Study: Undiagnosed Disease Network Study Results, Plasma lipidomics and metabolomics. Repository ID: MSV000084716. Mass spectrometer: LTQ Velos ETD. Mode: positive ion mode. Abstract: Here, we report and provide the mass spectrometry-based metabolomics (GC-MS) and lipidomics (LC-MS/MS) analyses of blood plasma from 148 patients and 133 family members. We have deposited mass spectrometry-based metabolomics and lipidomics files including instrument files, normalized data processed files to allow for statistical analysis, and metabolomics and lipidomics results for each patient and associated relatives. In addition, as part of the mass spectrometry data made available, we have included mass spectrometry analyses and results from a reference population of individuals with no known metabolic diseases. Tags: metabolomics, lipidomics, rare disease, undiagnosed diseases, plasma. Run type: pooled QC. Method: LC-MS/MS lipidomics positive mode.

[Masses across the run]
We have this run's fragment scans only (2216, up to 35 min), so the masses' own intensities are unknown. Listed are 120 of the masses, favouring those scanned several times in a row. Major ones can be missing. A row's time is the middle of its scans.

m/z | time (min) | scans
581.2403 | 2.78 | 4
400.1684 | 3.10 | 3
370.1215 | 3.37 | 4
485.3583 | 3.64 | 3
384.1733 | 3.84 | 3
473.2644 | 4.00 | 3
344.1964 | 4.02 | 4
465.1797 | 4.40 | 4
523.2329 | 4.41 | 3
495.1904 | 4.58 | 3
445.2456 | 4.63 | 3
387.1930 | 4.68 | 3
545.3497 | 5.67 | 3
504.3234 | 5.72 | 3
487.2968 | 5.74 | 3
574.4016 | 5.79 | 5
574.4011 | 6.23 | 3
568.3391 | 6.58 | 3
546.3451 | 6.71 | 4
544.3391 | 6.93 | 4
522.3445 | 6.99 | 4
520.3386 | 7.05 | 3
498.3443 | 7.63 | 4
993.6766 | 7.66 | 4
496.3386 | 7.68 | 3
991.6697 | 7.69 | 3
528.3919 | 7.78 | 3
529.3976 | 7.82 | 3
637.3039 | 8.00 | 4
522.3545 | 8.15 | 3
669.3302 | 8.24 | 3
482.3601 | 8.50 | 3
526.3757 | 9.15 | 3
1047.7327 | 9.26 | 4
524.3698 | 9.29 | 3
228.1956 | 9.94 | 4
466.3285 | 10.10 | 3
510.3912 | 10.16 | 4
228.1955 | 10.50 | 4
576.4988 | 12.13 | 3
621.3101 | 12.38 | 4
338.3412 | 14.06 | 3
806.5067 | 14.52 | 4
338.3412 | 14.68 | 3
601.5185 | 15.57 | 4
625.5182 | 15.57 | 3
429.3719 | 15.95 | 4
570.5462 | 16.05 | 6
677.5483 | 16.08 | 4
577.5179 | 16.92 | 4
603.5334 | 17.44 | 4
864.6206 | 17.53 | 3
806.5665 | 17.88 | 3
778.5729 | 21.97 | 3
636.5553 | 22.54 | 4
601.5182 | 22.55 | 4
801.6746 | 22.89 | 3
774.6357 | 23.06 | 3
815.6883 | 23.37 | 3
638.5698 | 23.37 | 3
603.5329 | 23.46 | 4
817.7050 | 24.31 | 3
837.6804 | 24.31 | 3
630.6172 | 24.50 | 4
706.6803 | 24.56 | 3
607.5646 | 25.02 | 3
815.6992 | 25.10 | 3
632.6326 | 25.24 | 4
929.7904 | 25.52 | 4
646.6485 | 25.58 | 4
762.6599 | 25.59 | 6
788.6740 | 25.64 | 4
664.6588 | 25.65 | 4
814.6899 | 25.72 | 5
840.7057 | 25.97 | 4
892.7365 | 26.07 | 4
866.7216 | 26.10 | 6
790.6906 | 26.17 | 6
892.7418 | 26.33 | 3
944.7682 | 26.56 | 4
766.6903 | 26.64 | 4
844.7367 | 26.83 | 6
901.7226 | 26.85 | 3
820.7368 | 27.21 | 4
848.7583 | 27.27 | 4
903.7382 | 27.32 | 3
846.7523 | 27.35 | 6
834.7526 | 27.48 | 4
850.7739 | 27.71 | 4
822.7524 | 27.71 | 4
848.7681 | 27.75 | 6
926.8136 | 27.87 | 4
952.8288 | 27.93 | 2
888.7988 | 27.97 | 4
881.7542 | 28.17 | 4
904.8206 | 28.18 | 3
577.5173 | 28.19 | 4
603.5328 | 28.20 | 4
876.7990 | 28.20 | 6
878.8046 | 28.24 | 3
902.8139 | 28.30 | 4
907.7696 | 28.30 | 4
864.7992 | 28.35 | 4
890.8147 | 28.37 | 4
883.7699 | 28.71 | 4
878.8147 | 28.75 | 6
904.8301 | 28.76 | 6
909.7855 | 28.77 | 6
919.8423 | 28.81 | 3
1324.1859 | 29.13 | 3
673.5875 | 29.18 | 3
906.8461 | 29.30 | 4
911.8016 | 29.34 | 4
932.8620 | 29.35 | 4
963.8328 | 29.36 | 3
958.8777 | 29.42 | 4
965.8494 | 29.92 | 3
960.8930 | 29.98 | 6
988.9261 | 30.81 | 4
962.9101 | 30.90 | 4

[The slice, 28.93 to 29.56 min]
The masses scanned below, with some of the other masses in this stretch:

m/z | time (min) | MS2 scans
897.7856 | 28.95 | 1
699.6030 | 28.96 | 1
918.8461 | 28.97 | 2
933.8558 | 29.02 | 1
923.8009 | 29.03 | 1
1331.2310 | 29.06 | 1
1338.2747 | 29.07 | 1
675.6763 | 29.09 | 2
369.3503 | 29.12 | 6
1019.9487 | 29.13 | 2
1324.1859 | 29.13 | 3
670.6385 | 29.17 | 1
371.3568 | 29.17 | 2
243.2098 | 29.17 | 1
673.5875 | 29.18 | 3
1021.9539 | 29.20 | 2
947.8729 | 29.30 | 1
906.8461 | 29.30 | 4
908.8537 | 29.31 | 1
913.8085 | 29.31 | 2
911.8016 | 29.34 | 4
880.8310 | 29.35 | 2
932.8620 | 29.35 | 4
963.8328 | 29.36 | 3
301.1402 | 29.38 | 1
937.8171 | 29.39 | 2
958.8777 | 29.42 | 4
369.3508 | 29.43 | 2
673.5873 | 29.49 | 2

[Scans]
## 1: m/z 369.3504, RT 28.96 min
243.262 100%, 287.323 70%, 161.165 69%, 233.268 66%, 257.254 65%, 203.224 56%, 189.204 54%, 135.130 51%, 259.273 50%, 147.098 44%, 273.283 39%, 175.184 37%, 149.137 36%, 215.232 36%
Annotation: Ion formula C27H45+; adduct and structure open. This scan alone may not settle the call. Much of the strong signal is not assigned to this ion.

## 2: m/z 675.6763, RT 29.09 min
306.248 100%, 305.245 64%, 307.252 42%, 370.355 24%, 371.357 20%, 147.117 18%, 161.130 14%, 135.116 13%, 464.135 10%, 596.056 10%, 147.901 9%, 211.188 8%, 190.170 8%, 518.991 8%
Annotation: Fragments with one fitting formula: 147.117 C11H15+, 135.116 C10H15+. No confident formula. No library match.

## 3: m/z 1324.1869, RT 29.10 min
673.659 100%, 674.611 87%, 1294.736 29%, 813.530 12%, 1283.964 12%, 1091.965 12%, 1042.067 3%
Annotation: Best ion formula, uncertain: C90H156NaO4+. Another ion of the same compound would help confirm this. Much of the strong signal is not assigned to this ion.

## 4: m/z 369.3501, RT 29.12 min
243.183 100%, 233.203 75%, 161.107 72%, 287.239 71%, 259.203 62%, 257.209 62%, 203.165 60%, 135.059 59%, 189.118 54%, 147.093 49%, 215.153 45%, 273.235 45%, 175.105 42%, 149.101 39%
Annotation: Ion formula C27H45+; adduct and structure open. This scan alone may not settle the call. Much of the strong signal is not assigned to this ion.

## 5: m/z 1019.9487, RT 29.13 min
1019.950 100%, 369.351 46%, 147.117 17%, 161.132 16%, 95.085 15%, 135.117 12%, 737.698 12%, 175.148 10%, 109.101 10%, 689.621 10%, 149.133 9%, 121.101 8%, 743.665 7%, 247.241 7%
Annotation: Likely formula C72H122O2 ([M+H]+, ion C72H123O2+). This scan alone may not settle the call. Estimated probability 0.70.
Fragment ions:
- 95.085 = C7H11+
- 109.101 = C8H13+
- 121.101 = C9H13+
- 135.117 = C10H15+
- 147.117 = C11H15+
- 149.133 = C11H17+
- 161.132 = C12H17+
- 175.148 = C13H19+
- 247.241 = C18H31+
- 369.351 = C27H45+
- 689.621 = C48H81O2+
- 1019.950 = precursor
Ranked candidates for C72H122O2 [M+H]+:
- CC(C)CCCC(C)C1CCC2C3CC=C4CC(CCCCCCCCC=CCCCCCCCC(=O)OC5CCC6(C)C(=CCC7C6CCC6(C)C(C(C)CCCC(C)C)CCC76)C5)CCC4(C)C3CCC12C: 0.25
- other: 0.75

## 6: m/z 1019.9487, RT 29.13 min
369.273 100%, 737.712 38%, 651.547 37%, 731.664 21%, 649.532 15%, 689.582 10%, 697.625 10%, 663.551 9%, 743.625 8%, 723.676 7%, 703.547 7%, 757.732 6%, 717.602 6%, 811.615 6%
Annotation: Best ion formula, uncertain: C72H123O2+. This scan alone may not settle the call. Much of the strong signal is not assigned to this ion.

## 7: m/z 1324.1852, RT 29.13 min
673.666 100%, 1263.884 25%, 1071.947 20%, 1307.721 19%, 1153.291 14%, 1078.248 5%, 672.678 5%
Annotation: Ion formula C90H156NaO4+; adduct and structure open. Another ion of the same compound would help confirm this. Much of the strong signal is not assigned to this ion.

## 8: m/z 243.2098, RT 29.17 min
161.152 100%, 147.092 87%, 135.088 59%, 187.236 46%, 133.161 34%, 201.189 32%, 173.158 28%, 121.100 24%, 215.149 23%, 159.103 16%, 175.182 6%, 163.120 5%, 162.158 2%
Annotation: Best ion formula, uncertain: C18H27+. Possibly formed in the source. Much of the strong signal is not assigned to this ion.

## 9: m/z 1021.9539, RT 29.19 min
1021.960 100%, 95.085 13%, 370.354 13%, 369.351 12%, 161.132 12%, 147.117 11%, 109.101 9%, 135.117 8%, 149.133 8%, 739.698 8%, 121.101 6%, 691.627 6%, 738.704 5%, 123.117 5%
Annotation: Best ion formula, uncertain: C72H123O2+. The selected precursor is its M+2 isotope peak. Estimated probability 0.55.

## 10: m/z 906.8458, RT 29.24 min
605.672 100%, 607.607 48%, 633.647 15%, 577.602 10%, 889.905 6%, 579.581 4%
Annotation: Best ion formula, uncertain: C57H112NO6+.

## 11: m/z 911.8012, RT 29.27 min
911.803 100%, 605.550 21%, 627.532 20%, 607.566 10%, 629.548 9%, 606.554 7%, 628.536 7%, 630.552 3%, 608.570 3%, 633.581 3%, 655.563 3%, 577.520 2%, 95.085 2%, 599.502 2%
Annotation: Likely formula C57H108O6 ([M+Na]+, ion C57H108NaO6+). Estimated probability 0.87.
Fragment ions:
- 95.085 = C7H11+
- 577.520 = C37H69O4+
- 599.502 = C37H68NaO4+
- 605.550 = C39H73O4+
- 607.566 = C39H75O4+
- 627.532 = C39H72NaO4+
- 655.563 = C41H76NaO4+
- 911.803 = precursor

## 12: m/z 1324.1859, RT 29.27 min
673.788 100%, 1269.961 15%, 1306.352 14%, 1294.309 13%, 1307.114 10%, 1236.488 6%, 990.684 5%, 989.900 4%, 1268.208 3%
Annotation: Best ion formula, uncertain: C90H156NaO4+. Another ion of the same compound would help confirm this. Much of the strong signal is not assigned to this ion.

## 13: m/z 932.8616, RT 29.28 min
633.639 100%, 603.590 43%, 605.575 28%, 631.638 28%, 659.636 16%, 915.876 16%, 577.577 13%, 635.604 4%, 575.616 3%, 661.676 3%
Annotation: Best ion formula, uncertain: C59H114NO6+.

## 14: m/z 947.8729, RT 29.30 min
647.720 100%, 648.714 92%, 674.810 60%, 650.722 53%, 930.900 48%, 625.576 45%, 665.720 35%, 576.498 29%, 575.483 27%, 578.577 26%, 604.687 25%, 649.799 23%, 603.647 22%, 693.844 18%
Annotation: Best ion formula, uncertain: C59H115N2O6+. This scan alone may not settle the call.

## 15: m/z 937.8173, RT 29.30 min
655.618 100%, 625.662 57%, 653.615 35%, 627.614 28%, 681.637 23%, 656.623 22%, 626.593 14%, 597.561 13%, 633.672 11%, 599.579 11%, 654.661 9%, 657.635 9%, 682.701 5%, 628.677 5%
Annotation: Best ion formula, uncertain: C59H110NaO6+. This scan alone may not settle the call.

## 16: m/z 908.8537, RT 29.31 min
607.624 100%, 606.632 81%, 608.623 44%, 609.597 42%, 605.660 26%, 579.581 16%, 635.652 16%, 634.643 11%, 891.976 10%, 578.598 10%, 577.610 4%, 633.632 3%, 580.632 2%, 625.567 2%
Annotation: Best ion formula, uncertain: C57H112NO6+. The selected precursor is its M+2 isotope peak. Estimated probability 0.75.

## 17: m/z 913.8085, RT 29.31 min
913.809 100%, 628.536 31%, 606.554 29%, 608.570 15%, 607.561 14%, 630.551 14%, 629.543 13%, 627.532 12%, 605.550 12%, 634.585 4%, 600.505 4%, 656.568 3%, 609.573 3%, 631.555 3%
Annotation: No confident formula. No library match.

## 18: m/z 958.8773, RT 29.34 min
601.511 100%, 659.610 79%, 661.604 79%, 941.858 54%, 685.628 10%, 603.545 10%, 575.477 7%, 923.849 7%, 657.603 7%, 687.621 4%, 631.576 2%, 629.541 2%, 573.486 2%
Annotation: Ion formula C61H116NO6+; adduct and structure open. This scan alone may not settle the call.

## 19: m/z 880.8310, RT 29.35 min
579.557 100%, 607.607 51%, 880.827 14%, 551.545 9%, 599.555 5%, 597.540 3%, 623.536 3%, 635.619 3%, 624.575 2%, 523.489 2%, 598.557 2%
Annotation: Best ion formula, uncertain: C55H110NO6+. This scan alone may not settle the call. Estimated probability 0.90.

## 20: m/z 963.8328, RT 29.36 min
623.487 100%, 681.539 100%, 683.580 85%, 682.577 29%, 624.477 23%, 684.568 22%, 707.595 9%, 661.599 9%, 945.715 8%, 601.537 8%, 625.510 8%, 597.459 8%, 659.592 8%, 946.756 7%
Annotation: Ion formula C61H112NaO6+; adduct and structure open. This scan alone may not settle the call.

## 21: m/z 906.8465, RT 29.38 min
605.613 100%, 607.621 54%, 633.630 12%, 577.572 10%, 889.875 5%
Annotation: Elutes with scan 11, and the two masses fit one molecule, C57H108O6, as [M+Na]+ there and [M+NH4]+ here. That would make the ion C57H112NO6+.

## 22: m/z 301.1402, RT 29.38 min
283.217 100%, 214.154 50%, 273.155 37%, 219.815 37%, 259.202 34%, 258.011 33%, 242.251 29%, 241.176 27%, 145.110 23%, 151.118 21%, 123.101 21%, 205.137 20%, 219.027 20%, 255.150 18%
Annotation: Best ion formula, uncertain: C16H22NaO4+. This scan alone may not settle the call.

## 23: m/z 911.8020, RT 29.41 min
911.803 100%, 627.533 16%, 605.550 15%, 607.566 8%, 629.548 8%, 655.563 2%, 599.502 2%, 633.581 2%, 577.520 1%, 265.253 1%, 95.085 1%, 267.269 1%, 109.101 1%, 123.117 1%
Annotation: Likely formula C57H108O6 ([M+Na]+, ion C57H108NaO6+). Estimated probability 0.86.
Fragment ions:
- 95.085 = C7H11+
- 109.101 = C8H13+
- 265.253 = C18H33O+
- 267.269 = C18H35O+
- 577.520 = C37H69O4+
- 599.502 = C37H68NaO4+
- 605.550 = C39H73O4+
- 607.566 = C39H75O4+
- 627.533 = C39H72NaO4+
- 629.548 = C39H74NaO4+
- 655.563 = C41H76NaO4+
- 911.803 = precursor

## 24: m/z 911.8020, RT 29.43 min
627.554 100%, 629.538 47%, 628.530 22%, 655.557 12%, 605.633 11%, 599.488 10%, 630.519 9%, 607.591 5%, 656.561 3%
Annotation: Ion formula C57H108NaO6+; adduct and structure open. This scan alone may not settle the call.

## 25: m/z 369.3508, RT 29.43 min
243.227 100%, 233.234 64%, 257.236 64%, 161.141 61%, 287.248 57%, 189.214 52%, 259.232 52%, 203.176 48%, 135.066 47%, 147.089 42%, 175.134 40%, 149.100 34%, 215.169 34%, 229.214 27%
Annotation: Best ion formula, uncertain: C27H45+. This scan alone may not settle the call. Much of the strong signal is not assigned to this ion.

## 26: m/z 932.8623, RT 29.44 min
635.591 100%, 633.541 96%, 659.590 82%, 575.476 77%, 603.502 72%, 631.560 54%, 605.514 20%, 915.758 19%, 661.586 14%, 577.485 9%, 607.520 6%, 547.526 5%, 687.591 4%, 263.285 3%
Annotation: Ion formula C59H114NO6+; adduct and structure open.

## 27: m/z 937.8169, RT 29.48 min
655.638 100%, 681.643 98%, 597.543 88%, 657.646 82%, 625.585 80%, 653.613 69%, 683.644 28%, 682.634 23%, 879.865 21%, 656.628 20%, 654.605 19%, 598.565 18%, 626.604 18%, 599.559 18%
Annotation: Ion formula C59H110NaO6+; adduct and structure open. This scan alone may not settle the call.

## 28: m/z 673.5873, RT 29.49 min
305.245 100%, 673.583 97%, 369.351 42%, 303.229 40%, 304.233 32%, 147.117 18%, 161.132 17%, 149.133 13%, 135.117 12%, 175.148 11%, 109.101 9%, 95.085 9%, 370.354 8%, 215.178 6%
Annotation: Fragments with one fitting formula: 161.132 C12H17+, 149.133 C11H17+, 147.117 C11H15+, 135.117 C10H15+, 109.101 C8H13+, 95.085 C7H11+. Ranked ion formulas (unconfirmed): C45H78NaO2+ 0.09. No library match.

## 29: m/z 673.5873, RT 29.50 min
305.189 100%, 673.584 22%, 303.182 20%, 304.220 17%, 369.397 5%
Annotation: Ion formula C45H78NaO2+; adduct and structure open. This scan alone may not settle the call.

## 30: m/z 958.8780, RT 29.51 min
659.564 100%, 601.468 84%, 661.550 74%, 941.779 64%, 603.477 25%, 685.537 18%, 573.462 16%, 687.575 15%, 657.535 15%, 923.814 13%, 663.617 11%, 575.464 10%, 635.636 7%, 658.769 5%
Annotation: Best ion formula, uncertain: C61H116NO6+. Much of the strong signal is not assigned to this ion.

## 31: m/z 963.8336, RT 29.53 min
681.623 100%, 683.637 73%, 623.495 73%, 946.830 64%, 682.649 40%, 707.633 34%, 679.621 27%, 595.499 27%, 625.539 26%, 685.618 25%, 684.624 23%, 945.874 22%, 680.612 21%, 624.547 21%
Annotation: Ion formula C61H112NaO6+; adduct and structure open. This scan alone may not settle the call.

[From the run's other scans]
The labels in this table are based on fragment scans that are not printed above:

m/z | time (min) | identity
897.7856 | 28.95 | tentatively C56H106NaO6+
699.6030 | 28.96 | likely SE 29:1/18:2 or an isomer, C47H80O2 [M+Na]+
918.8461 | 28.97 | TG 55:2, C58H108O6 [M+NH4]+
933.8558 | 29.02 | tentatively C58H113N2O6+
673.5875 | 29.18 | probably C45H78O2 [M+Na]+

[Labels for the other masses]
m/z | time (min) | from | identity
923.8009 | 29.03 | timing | probably [M+Na]+ of the molecule that gives 918.8461 (TG 55:2)
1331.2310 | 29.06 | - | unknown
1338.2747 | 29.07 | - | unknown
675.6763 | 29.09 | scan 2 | unknown
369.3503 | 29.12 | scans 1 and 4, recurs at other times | probably C27H45+ (the spectrum may be mixed) (perhaps background, or a peak's tail)
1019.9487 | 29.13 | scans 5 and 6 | probably C72H122O2 [M+H]+
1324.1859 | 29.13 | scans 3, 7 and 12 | tentatively C90H156NaO4+ (the spectrum may be mixed)
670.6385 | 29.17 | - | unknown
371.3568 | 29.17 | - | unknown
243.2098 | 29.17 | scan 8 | tentatively C18H27+ (the spectrum may be mixed)
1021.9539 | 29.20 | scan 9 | perhaps an isotope peak of C72H123O2+
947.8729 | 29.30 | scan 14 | tentatively C59H115N2O6+
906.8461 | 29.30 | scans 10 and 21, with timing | probably [M+NH4]+ of the molecule that gives 911.8016 (C57H108O6)
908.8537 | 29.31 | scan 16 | perhaps an isotope peak of C57H112NO6+
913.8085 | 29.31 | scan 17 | unknown
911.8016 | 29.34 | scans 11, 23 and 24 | probably C57H108O6 [M+Na]+
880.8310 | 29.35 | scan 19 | tentatively C55H110NO6+
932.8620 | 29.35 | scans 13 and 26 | tentatively C59H114NO6+
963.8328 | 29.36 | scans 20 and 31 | probably C61H112NaO6+
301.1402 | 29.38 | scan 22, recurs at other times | tentatively C16H22NaO4+ (perhaps background, or a peak's tail)
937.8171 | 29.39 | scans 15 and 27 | tentatively C59H110NaO6+
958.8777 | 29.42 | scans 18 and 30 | probably C61H116NO6+
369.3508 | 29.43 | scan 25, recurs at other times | tentatively C27H45+ (the spectrum may be mixed) (perhaps background, or a peak's tail)
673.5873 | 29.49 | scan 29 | probably C45H78NaO2+

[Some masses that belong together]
- At 28.97 min, 2 masses probably come from one molecule, TG 55:2 (C58H108O6): 918.8461 [M+NH4]+ and 923.8009 [M+Na]+.
- At 29.34 min, 2 masses probably come from one molecule, C57H108O6: 911.8016 [M+Na]+ and 906.8461 [M+NH4]+.